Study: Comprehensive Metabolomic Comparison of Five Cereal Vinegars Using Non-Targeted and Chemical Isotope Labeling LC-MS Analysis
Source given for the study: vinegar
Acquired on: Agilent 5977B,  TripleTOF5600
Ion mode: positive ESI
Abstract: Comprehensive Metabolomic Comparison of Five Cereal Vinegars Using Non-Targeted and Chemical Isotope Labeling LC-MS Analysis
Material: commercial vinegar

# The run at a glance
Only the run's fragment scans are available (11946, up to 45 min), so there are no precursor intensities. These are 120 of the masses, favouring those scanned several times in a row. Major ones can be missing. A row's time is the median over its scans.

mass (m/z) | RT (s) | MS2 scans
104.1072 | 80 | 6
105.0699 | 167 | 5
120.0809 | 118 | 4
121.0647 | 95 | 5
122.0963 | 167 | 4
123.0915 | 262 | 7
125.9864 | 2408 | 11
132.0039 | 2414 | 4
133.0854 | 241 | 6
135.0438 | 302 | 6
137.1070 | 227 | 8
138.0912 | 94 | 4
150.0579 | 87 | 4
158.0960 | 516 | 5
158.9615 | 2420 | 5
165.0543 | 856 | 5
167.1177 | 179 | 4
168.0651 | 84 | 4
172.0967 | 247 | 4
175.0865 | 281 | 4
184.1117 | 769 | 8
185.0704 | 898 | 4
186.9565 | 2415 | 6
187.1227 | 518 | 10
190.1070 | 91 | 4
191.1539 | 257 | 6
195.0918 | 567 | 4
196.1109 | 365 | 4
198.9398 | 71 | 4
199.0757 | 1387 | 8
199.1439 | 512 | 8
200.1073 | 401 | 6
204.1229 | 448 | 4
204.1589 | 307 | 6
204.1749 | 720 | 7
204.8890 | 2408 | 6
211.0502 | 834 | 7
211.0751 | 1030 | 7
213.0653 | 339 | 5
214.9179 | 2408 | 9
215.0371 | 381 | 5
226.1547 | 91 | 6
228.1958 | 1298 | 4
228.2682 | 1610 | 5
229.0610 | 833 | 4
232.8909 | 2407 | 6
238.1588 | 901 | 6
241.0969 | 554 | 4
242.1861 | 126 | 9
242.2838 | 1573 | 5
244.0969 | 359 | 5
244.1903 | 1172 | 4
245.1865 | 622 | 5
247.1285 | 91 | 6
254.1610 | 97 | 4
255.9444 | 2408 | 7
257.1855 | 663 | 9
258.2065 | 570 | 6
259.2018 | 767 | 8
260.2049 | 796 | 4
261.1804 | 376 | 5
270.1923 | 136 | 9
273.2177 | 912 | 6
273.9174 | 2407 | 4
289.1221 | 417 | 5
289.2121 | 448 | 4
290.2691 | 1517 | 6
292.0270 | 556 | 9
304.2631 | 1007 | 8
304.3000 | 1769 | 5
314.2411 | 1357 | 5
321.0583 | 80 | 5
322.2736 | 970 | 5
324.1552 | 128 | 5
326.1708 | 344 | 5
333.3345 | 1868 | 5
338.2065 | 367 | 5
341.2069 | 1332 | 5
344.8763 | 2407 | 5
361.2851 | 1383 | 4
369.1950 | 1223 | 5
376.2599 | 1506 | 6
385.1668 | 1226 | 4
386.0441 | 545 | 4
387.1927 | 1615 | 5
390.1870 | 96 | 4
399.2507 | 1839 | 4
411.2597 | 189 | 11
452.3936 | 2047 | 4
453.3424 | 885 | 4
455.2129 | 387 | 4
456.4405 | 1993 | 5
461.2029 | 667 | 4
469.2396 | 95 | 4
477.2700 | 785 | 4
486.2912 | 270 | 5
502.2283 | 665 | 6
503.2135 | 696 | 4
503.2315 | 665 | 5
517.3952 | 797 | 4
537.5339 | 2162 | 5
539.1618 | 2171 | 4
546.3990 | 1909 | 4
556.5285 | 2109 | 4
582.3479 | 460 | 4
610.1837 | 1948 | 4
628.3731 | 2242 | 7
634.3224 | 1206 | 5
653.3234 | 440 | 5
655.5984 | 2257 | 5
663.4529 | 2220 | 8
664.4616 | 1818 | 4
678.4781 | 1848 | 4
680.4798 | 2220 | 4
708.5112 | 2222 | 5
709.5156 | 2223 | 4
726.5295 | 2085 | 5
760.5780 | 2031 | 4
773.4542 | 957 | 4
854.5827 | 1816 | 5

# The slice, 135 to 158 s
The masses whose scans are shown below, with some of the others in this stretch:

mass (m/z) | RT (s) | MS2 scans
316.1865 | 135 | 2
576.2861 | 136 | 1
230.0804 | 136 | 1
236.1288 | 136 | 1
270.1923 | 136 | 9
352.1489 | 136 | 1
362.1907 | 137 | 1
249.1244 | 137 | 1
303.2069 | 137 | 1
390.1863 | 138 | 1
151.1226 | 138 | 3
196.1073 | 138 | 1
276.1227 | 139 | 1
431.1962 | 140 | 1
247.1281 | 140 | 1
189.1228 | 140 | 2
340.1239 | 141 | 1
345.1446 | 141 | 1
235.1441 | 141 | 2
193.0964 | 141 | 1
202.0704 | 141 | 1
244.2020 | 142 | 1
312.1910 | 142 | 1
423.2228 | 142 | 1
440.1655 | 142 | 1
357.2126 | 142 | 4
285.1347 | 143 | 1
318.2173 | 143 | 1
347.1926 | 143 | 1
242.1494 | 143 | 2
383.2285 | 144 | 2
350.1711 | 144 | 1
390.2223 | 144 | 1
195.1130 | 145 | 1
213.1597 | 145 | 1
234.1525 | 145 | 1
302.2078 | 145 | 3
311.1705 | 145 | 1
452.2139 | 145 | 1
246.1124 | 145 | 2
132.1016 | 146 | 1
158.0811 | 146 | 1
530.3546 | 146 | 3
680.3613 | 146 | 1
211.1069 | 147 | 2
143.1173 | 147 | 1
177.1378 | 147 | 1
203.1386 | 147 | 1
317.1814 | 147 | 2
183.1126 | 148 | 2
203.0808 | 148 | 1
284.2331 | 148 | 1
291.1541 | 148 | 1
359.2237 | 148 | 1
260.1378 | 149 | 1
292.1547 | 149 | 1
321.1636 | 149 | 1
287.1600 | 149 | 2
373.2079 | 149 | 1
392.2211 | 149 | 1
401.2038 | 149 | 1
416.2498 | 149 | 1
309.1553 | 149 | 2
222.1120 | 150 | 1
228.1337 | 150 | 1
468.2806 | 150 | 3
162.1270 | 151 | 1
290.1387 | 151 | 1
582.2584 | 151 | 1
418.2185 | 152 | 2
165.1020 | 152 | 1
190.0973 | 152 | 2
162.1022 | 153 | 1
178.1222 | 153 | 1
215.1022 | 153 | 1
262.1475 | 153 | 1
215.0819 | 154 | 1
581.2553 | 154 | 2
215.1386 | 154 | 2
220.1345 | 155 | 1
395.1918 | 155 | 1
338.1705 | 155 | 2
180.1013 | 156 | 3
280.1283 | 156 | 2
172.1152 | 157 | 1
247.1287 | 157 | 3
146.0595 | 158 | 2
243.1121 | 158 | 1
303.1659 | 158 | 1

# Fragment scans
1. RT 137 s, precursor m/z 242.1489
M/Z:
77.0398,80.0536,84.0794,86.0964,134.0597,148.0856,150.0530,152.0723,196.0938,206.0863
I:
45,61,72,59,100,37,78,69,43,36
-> Low-mass fragments fit 86.0964 C5H12N+.

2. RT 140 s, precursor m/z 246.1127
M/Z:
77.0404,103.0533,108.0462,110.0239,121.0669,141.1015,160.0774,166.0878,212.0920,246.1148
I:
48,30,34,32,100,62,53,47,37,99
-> Tentative composition C14H16NO3+. Some main peaks are unassigned, so the spectrum may be mixed.

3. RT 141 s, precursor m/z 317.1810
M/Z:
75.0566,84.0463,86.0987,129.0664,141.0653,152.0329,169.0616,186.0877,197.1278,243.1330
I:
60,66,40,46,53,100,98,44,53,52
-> Likely formula C13H24N4O5 ([M+H]+, ion C13H25N4O5+). Estimated probability 0.97.
Fragment ions:
  75.0566: C2H7N2O+
  129.0664: C5H9N2O2+
  141.0653: C6H9N2O2+
  152.0329: C5H4N4O2+•
  169.0616: C7H9N2O3+
  186.0877: C7H12N3O3+
  197.1278: C10H17N2O2+
  243.1330: C11H19N2O4+ (loss of C2H6N2O)

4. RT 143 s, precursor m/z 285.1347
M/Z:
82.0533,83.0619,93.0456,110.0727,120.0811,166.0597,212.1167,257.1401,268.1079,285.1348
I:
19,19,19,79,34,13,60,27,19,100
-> Tentatively CYCLO(-HIS-PHE), O=C1NC(Cc2cnc[nH]2)C(=O)NC1Cc1ccccc1 or a related isomer (C15H16N4O2, [M+H]+). Estimated probability 0.69.
Fragment ions:
  93.0456: C5H5N2+
  120.0811: C8H10N+
  257.1401: C14H17N4O+ (loss of CO)
  268.1079: C15H14N3O2+ (loss of NH3)
  285.1348: C15H17N4O2+ precursor

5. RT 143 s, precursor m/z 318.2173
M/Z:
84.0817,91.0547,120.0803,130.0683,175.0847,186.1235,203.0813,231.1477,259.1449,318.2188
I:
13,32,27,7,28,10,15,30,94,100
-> Losses from the precursor: C3H9N to 259.1449. Low-mass fragments fit 91.0547 C7H7+, 84.0817 C5H10N+.

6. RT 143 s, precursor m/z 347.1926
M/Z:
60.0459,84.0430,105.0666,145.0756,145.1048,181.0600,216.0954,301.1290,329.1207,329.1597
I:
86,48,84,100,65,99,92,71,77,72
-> Tentative composition C14H27N4O6+. This scan alone may not settle the call. Estimated probability 0.72.
Fragment ions:
  105.0666: C3H9N2O2+
  145.0756: C9H9N2+
  181.0600: C8H9N2O3+
  301.1290: C12H19N3O6+•
  329.1597: C14H23N3O6+•

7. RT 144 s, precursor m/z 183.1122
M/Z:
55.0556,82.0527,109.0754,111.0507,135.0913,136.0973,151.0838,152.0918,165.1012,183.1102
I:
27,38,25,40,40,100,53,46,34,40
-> Likely formula C9H14N2O2 ([M+H]+, ion C9H15N2O2+). Some main peaks are unassigned, so the spectrum may be mixed.

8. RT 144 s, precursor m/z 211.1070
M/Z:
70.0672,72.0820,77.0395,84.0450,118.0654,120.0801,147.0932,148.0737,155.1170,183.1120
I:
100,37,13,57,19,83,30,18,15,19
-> Tentative composition C10H15N2O3+. May be an in-source fragment. Estimated probability 0.57.
Fragment ions:
  72.0820: C4H10N+
  77.0395: C6H5+
  84.0450: C4H6NO+
  118.0654: C8H8N+ (loss of C2H7NO3)
  120.0801: C8H10N+ (loss of C2H5NO3)
  147.0932: C9H11N2+ (loss of CH2O2 + H2O)
  183.1120: C9H15N2O2+ (loss of CO)

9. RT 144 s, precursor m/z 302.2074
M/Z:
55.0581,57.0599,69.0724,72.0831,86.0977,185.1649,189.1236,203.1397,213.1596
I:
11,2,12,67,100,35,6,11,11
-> Tentatively Ile-Val-Ala, CCC(C)C(N)C(=O)NC(C(=O)NC(C)C(=O)O)C(C)C or a related isomer (C14H27N3O4, [M+H]+). Estimated probability 0.51.
Ranked candidates for C14H27N3O4 [M+H]+:
  24% Ile-Val-Ala, CCC(C)C(N)C(=O)NC(C(=O)NC(C)C(=O)O)C(C)C
  4% Val-Ile-Ala, CCC(C)C(NC(=O)C(N)C(C)C)C(=O)NC(C)C(=O)O
  3% Leu-Val-Ala, CC(C)CC(N)C(=O)NC(C(=O)NC(C)C(=O)O)C(C)C
  69% other
Fragment ions:
  86.0977: C5H12N+
  185.1649: C10H21N2O+
  189.1236: C8H17N2O3+
  203.1397: C9H19N2O3+ (loss of C5H9NO)
  213.1596: C11H21N2O2+ (loss of C3H7NO2)

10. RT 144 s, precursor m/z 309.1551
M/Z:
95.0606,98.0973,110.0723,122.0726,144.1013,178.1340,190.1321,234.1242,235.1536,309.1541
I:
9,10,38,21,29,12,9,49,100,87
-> Tentative composition C14H21N4O4+. Estimated probability 0.65.
Fragment ions:
  95.0606: C5H7N2+
  98.0973: C6H12N+
  110.0723: C5H8N3+
  178.1340: C10H16N3+
  234.1242: C12H16N3O2+ (loss of C2H5NO2)
  309.1541: C14H21N4O4+ precursor

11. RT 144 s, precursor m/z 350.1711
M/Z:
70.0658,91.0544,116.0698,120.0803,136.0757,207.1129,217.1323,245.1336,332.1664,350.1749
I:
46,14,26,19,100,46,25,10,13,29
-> Likely formula C17H23N3O5 ([M+H]+, ion C17H24N3O5+). Estimated probability 0.99.
Ranked candidates for C17H23N3O5 [M+H]+:
  14% Tyr-Ala-Pro, CC(NC(=O)C(N)Cc1ccc(O)cc1)C(=O)N1CCCC1C(=O)O
  10% Ala-Tyr-Pro, CC(N)C(=O)NC(Cc1ccc(O)cc1)C(=O)N1CCCC1C(=O)O
  76% other
Fragment ions:
  70.0658: C4H8N+
  91.0544: C7H7+
  116.0698: C5H10NO2+
  120.0803: C8H10N+
  136.0757: C8H10NO+
  207.1129: C11H15N2O2+
  350.1749: C17H24N3O5+ precursor

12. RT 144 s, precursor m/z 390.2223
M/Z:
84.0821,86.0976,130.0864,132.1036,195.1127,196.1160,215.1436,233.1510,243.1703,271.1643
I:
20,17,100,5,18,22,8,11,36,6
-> Likely formula C17H31N3O7 ([M+H]+, ion C17H32N3O7+). Estimated probability 0.71.
Fragment ions:
  84.0821: C5H10N+
  86.0976: C5H12N+
  130.0864: C6H12NO2+
  195.1127: C10H15N2O2+
  215.1436: C15H19O+
  233.1510: C10H21N2O4+
  243.1703: C12H23N2O3+
  271.1643: C13H23N2O4+

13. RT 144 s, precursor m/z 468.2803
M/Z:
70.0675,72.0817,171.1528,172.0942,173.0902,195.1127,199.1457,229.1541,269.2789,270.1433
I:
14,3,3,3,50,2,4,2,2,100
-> Likely formula C22H37N5O6 ([M+H]+, ion C22H38N5O6+). Estimated probability 0.98. Class: Polypeptides.
Ranked candidates for C22H37N5O6 [M+H]+:
  20% CC(C)C(N)C(=O)NC(C(=O)N1CCCC1C(=O)N1CCCC1C(=O)NCC(=O)O)C(C)C (in silico)
  80% other
Fragment ions:
  270.1433: C7H20N5O6+

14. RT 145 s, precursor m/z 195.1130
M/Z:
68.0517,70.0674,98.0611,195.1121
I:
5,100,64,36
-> Composition C10H15N2O2+; not identified further. This scan alone may not settle the call.

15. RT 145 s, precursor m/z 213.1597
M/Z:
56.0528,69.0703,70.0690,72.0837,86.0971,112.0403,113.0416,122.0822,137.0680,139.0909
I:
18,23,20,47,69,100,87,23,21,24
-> Tentative composition C11H21N2O2+. Some main peaks are unassigned, so the spectrum may be mixed.

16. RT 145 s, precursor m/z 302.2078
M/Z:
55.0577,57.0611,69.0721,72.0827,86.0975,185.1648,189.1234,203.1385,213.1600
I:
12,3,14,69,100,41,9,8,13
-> Tentatively Ile-Val-Ala, CCC(C)C(N)C(=O)NC(C(=O)NC(C)C(=O)O)C(C)C or a related isomer (C14H27N3O4, [M+H]+). Estimated probability 0.51.
Ranked candidates for C14H27N3O4 [M+H]+:
  24% Ile-Val-Ala, CCC(C)C(N)C(=O)NC(C(=O)NC(C)C(=O)O)C(C)C
  4% Val-Ile-Ala, CCC(C)C(NC(=O)C(N)C(C)C)C(=O)NC(C)C(=O)O
  3% Leu-Val-Ala, CC(C)CC(N)C(=O)NC(C(=O)NC(C)C(=O)O)C(C)C
  69% other
Fragment ions:
  86.0975: C5H12N+
  185.1648: C10H21N2O+
  189.1234: C8H17N2O3+
  203.1385: C9H19N2O3+ (loss of C5H9NO)
  213.1600: C11H21N2O2+ (loss of C3H7NO2)

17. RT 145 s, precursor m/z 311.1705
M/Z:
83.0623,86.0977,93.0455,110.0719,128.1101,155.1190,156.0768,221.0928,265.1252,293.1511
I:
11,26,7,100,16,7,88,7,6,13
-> Likely formula C14H22N4O4 ([M+H]+, ion C14H23N4O4+). Estimated probability 0.96.
Fragment ions:
  86.0977: C5H12N+
  93.0455: C5H5N2+
  110.0719: C5H8N3+
  155.1190: C8H15N2O+
  156.0768: C6H10N3O2+
  221.0928: C11H13N2O3+ (loss of C3H10N2O)

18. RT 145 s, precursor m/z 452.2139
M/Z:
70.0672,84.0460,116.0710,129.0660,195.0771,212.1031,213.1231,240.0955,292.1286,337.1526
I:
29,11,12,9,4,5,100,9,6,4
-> Likely formula C20H29N5O7 ([M+H]+, ion C20H30N5O7+). Estimated probability 0.99.
Ranked candidates for C20H29N5O7 [M+H]+:
  21% NC(=O)CCC(NC(=O)C1CCC(=O)N1)C(=O)N1CCCC1C(=O)N1CCCC1C(=O)O (in silico)
  79% other
Fragment ions:
  116.0710: C5H10NO2+
  129.0660: C5H9N2O2+
  195.0771: C9H11N2O3+
  212.1031: C9H14N3O3+
  213.1231: C10H17N2O3+
  240.0955: C5H14N5O6+
  292.1286: C14H18N3O4+
  337.1526: C15H21N4O5+

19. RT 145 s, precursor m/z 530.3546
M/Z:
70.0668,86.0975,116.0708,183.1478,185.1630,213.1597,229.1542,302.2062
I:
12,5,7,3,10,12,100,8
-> Low-mass fragments fit 116.0708 C5H10NO2+, 86.0975 C5H12N+.

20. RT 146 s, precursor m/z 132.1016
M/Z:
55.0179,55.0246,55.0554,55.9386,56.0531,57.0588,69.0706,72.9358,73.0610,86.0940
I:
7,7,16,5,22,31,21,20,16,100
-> Composition C6H14NO2+; not identified further. This scan alone may not settle the call.

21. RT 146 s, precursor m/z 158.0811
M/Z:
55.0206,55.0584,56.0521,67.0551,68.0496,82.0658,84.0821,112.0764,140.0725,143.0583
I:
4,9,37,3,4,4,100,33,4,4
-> Likely formula C7H11NO3 ([M+H]+, ion C7H12NO3+). Estimated probability 0.83.
Fragment ions:
  82.0658: C5H8N+ (loss of C2H4O3)
  84.0821: C5H10N+ (loss of C2H2O3)
  112.0764: C6H10NO+ (loss of CH2O2)

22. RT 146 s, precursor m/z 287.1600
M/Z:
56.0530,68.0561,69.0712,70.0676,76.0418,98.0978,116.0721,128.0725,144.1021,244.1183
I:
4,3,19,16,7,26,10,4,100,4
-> Likely formula C13H22N2O5 ([M+H]+, ion C13H23N2O5+). This scan alone may not settle the call. Estimated probability 0.88.
Fragment ions:
  98.0978: C6H12N+
  144.1021: C7H14NO2+

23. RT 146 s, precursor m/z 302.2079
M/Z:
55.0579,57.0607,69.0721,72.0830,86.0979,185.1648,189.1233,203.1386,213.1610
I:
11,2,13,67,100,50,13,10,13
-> Tentative composition C14H28N3O4+. This scan alone may not settle the call. Some main peaks are unassigned, so the spectrum may be mixed.

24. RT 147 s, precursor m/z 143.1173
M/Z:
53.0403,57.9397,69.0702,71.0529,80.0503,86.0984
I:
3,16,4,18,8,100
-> Tentative composition C7H15N2O+. May be an in-source fragment. Some main peaks are unassigned, so the spectrum may be mixed.

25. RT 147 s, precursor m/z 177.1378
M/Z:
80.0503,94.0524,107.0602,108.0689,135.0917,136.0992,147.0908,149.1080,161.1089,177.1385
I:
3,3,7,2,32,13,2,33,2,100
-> Likely formula C11H16N2 ([M+H]+, ion C11H17N2+). Estimated probability 0.99.
Ranked candidates for C11H16N2 [M+H]+:
  11% 1,2,3,4,6,7,8,9-octahydropyrido[1,2-a]benzimidazole, C1CCc2c(nc3n2CCCC3)C1
  89% other
Fragment ions:
  80.0503: C5H6N+ (loss of C6H11N)
  107.0602: C6H7N2+ (loss of C5H10)
  135.0917: C8H11N2+ (loss of C3H6)
  136.0992: C8H12N2+•
  149.1080: C9H13N2+ (loss of C2H4)
  161.1089: C10H13N2+ (loss of CH4)
  177.1385: C11H17N2+ precursor

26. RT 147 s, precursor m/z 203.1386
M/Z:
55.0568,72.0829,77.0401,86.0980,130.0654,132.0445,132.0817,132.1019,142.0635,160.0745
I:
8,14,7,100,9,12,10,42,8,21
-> Likely formula C9H18N2O3 ([M+H]+, ion C9H19N2O3+). Some main peaks are unassigned, so the spectrum may be mixed.

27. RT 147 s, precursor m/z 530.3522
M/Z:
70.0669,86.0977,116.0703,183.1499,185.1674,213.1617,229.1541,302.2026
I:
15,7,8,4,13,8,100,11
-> Low-mass fragments fit 116.0703 C5H10NO2+, 86.0977 C5H12N+.

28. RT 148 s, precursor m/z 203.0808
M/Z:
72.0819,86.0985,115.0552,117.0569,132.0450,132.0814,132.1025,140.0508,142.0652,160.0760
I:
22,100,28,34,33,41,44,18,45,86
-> Tentative composition C11H11N2O2+. The call may need more than this one scan. Estimated probability 0.79.
Ranked candidates for C11H10N2O2 [M+H]+:
  26% Vasicinone, O=c1c2ccccc2nc2n1CCC2O
  3% 2-(1H-1,4-benzodiazepin-3-yl)acetic acid, O=C(O)CC1=CNc2ccccc2C=N1
  3% Imino-tryptophan, N=C(Cc1c[nH]c2ccccc12)C(=O)O
  68% other
Fragment ions:
  115.0552: C9H7+ (loss of C2H4N2O2)
  117.0569: C8H7N+•
  132.0450: C8H6NO+ (loss of C3H5NO)
  132.0814: C9H10N+ (loss of C2HNO2)
  140.0508: C10H6N+ (loss of CH5NO2)
  142.0652: C10H8N+ (loss of CH3NO2)
  160.0760: C10H10NO+ (loss of HNCO)

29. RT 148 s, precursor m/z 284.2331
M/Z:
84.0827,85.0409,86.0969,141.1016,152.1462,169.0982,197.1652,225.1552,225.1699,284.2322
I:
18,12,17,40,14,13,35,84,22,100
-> Low-mass fragments fit 86.0969 C5H12N+, 85.0409 C3H5N2O+.

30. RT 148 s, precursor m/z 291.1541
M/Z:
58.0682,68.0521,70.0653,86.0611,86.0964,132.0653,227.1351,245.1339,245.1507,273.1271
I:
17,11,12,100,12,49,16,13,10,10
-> Likely formula C12H22N2O6 ([M+H]+, ion C12H23N2O6+). Estimated probability 0.90. Class: Carboxylic acids and derivatives.
Fragment ions:
  70.0653: C4H8N+
  86.0611: C4H8NO+
  86.0964: C5H12N+
  132.0653: C5H10NO3+
  245.1507: C11H21N2O4+ (loss of CH2O2)

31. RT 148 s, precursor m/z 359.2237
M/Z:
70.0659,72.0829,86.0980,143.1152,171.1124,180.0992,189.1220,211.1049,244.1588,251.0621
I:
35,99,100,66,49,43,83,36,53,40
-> Low-mass fragments fit 70.0659 C4H8N+.

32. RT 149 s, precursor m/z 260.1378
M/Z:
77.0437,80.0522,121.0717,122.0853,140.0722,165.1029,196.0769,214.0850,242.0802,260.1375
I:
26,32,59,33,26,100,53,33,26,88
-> No confident match or formula.

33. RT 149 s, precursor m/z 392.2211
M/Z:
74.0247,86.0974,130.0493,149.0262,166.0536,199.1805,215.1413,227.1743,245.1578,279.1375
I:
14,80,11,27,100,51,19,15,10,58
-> Likely formula C17H33N3O5S ([M+H]+, ion C17H34N3O5S+). Estimated probability 0.98. Class: Polypeptides.
Fragment ions:
  74.0247: C2H4NO2+
  86.0974: C5H12N+
  130.0493: C5H8NO3+
  166.0536: C5H12NO3S+
  199.1805: C11H23N2O+
  215.1413: C13H17N3+•
  227.1743: C12H23N2O2+
  245.1578: C13H25O2S+
  279.1375: C11H23N2O4S+

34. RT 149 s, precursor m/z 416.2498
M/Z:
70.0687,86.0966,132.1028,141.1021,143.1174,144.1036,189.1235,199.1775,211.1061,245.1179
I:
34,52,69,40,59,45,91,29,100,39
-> Likely formula C18H33N5O6 ([M+H]+, ion C18H34N5O6+). Estimated probability 0.94. Class: Polypeptides.
Fragment ions:
  86.0966: C5H12N+
  132.1028: C6H14NO2+
  141.1021: C7H13N2O+
  143.1174: C7H15N2O+
  189.1235: C8H17N2O3+
  245.1179: C15H17O3+

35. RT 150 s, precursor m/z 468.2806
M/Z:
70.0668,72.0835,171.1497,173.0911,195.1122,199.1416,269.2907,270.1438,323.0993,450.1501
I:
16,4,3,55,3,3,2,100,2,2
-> Likely formula C22H37N5O6 ([M+H]+, ion C22H38N5O6+). Estimated probability 0.99.
Ranked candidates for C22H37N5O6 [M+H]+:
  20% CC(C)C(N)C(=O)NC(C(=O)N1CCCC1C(=O)N1CCCC1C(=O)NCC(=O)O)C(C)C (in silico)
  80% other
Fragment ions:
  270.1438: C12H20N3O4+

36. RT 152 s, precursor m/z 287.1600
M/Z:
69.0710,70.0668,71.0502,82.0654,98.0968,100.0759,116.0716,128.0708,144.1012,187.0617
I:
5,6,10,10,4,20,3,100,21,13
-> Likely formula C13H22N2O5 ([M+H]+, ion C13H23N2O5+). Estimated probability 0.95.
Fragment ions:
  69.0710: C5H9+
  71.0502: C4H7O+
  82.0654: C5H8N+
  98.0968: C6H12N+
  100.0759: C5H10NO+
  128.0708: C6H10NO2+
  144.1012: C7H14NO2+
  187.0617: C8H11O5+

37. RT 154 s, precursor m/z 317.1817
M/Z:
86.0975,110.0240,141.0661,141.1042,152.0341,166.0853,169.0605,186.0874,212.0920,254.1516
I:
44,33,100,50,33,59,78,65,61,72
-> Likely formula C13H24N4O5 ([M+H]+, ion C13H25N4O5+). Estimated probability 0.96. Class: Polypeptides.
Ranked candidates for C13H24N4O5 [M+H]+:
  14% Ala-Asn-Leu, CC(C)CC(NC(=O)C(CC(N)=O)NC(=O)C(C)N)C(=O)O
  7% Ala-Asn-Ile, CCC(C)C(NC(=O)C(CC(N)=O)NC(=O)C(C)N)C(=O)O
  79% other
Fragment ions:
  86.0975: C5H12N+
  110.0240: C5H4NO2+
  141.0661: C6H9N2O2+
  152.0341: C7H6NO3+
  166.0853: C7H10N4O+•
  169.0605: C7H9N2O3+
  186.0874: C7H12N3O3+
  212.0920: C10H14NO4+
  254.1516: C12H20N3O3+ (loss of CH5NO2)

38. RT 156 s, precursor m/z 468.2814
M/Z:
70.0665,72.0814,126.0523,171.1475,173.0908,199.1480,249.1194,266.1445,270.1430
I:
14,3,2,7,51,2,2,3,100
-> Likely formula C22H37N5O6 ([M+H]+, ion C22H38N5O6+). Estimated probability 0.99. Class: Polypeptides.
Ranked candidates for C22H37N5O6 [M+H]+:
  20% CC(C)C(N)C(=O)NC(C(=O)N1CCCC1C(=O)N1CCCC1C(=O)NCC(=O)O)C(C)C (in silico)
  80% other
Fragment ions:
  270.1430: C7H20N5O6+

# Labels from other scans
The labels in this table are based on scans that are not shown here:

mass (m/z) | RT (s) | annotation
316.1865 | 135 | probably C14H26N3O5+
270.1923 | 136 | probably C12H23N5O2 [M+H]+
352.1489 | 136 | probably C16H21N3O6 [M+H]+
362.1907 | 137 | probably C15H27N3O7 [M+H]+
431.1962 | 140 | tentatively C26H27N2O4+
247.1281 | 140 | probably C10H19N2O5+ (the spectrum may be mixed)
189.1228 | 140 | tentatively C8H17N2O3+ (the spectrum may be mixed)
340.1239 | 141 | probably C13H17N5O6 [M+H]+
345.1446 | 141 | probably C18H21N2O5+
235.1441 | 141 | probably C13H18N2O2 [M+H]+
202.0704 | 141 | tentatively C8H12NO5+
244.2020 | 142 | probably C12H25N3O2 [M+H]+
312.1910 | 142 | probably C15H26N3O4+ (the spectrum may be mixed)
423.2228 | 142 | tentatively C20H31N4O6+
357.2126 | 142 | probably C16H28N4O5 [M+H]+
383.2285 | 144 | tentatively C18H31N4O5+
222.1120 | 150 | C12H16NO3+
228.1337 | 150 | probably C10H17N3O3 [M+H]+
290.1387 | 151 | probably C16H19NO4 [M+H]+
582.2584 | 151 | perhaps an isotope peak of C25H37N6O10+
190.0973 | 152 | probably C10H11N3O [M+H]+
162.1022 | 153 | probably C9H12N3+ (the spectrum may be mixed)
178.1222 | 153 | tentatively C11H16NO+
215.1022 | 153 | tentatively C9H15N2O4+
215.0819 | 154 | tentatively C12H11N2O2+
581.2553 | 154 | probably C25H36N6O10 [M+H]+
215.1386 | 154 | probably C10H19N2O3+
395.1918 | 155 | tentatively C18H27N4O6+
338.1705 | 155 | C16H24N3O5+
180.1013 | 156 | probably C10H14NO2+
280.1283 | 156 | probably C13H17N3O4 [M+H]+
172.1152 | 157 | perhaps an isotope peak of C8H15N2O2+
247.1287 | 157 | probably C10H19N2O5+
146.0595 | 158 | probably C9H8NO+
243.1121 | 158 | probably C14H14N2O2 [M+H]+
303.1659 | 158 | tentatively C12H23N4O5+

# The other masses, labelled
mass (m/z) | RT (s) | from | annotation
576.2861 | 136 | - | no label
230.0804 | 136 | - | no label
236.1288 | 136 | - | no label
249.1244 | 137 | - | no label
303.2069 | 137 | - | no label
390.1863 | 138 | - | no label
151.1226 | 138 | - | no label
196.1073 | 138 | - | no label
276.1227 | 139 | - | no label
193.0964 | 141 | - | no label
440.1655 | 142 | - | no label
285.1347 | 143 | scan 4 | tentatively CYCLO(-HIS-PHE) or an isomer, C15H16N4O2 [M+H]+
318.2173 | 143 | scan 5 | no label
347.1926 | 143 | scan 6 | tentatively C14H27N4O6+
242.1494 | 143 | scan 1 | no label
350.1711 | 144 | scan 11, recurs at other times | probably C17H23N3O5 [M+H]+ (perhaps background, or a peak's tail)
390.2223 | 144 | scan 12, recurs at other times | probably C17H31N3O7 [M+H]+ (perhaps background, or a peak's tail)
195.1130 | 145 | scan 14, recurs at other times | probably C10H15N2O2+ (perhaps background, or a peak's tail)
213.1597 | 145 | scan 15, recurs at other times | tentatively C11H21N2O2+ (the spectrum may be mixed) (perhaps background, or a peak's tail)
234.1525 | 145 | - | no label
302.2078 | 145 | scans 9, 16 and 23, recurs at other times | tentatively Ile-Val-Ala or an isomer, C14H27N3O4 [M+H]+ (perhaps background, or a peak's tail)
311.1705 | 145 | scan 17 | probably C14H22N4O4 [M+H]+
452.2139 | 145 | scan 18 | probably C20H29N5O7 [M+H]+
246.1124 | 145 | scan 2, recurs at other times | tentatively C14H16NO3+ (the spectrum may be mixed) (perhaps background, or a peak's tail)
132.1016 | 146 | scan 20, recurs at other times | probably C6H14NO2+ (perhaps background, or a peak's tail)
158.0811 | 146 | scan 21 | probably C7H11NO3 [M+H]+
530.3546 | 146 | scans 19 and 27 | no label
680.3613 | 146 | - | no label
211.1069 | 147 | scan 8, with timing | probably [M+H-NH3]+ of the molecule that gives 228.1337 (C10H17N3O3)
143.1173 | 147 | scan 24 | tentatively C7H15N2O+ (the spectrum may be mixed)
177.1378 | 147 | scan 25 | probably C11H16N2 [M+H]+
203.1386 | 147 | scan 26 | probably C9H18N2O3 [M+H]+ (the spectrum may be mixed)
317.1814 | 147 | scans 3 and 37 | probably C13H24N4O5 [M+H]+
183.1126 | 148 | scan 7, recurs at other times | probably C9H14N2O2 [M+H]+ (the spectrum may be mixed) (perhaps background, or a peak's tail)
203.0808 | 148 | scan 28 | tentatively C11H11N2O2+
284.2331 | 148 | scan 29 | no label
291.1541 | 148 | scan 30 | probably C12H22N2O6 [M+H]+
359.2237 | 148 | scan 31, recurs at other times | no label (perhaps background, or a peak's tail)
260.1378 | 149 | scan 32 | no label
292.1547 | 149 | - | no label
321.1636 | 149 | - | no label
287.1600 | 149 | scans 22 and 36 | probably C13H22N2O5 [M+H]+
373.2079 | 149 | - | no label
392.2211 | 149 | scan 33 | probably C17H33N3O5S [M+H]+
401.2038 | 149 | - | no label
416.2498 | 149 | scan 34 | probably C18H33N5O6 [M+H]+
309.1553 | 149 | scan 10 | tentatively C14H21N4O4+
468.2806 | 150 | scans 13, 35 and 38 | probably C22H37N5O6 [M+H]+
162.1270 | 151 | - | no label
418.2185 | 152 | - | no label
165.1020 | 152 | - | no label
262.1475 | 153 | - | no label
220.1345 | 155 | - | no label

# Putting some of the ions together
- At 150 s, 2 masses probably come from one molecule, C10H17N3O3: 228.1337 [M+H]+ and 211.1069 [M+H-NH3]+.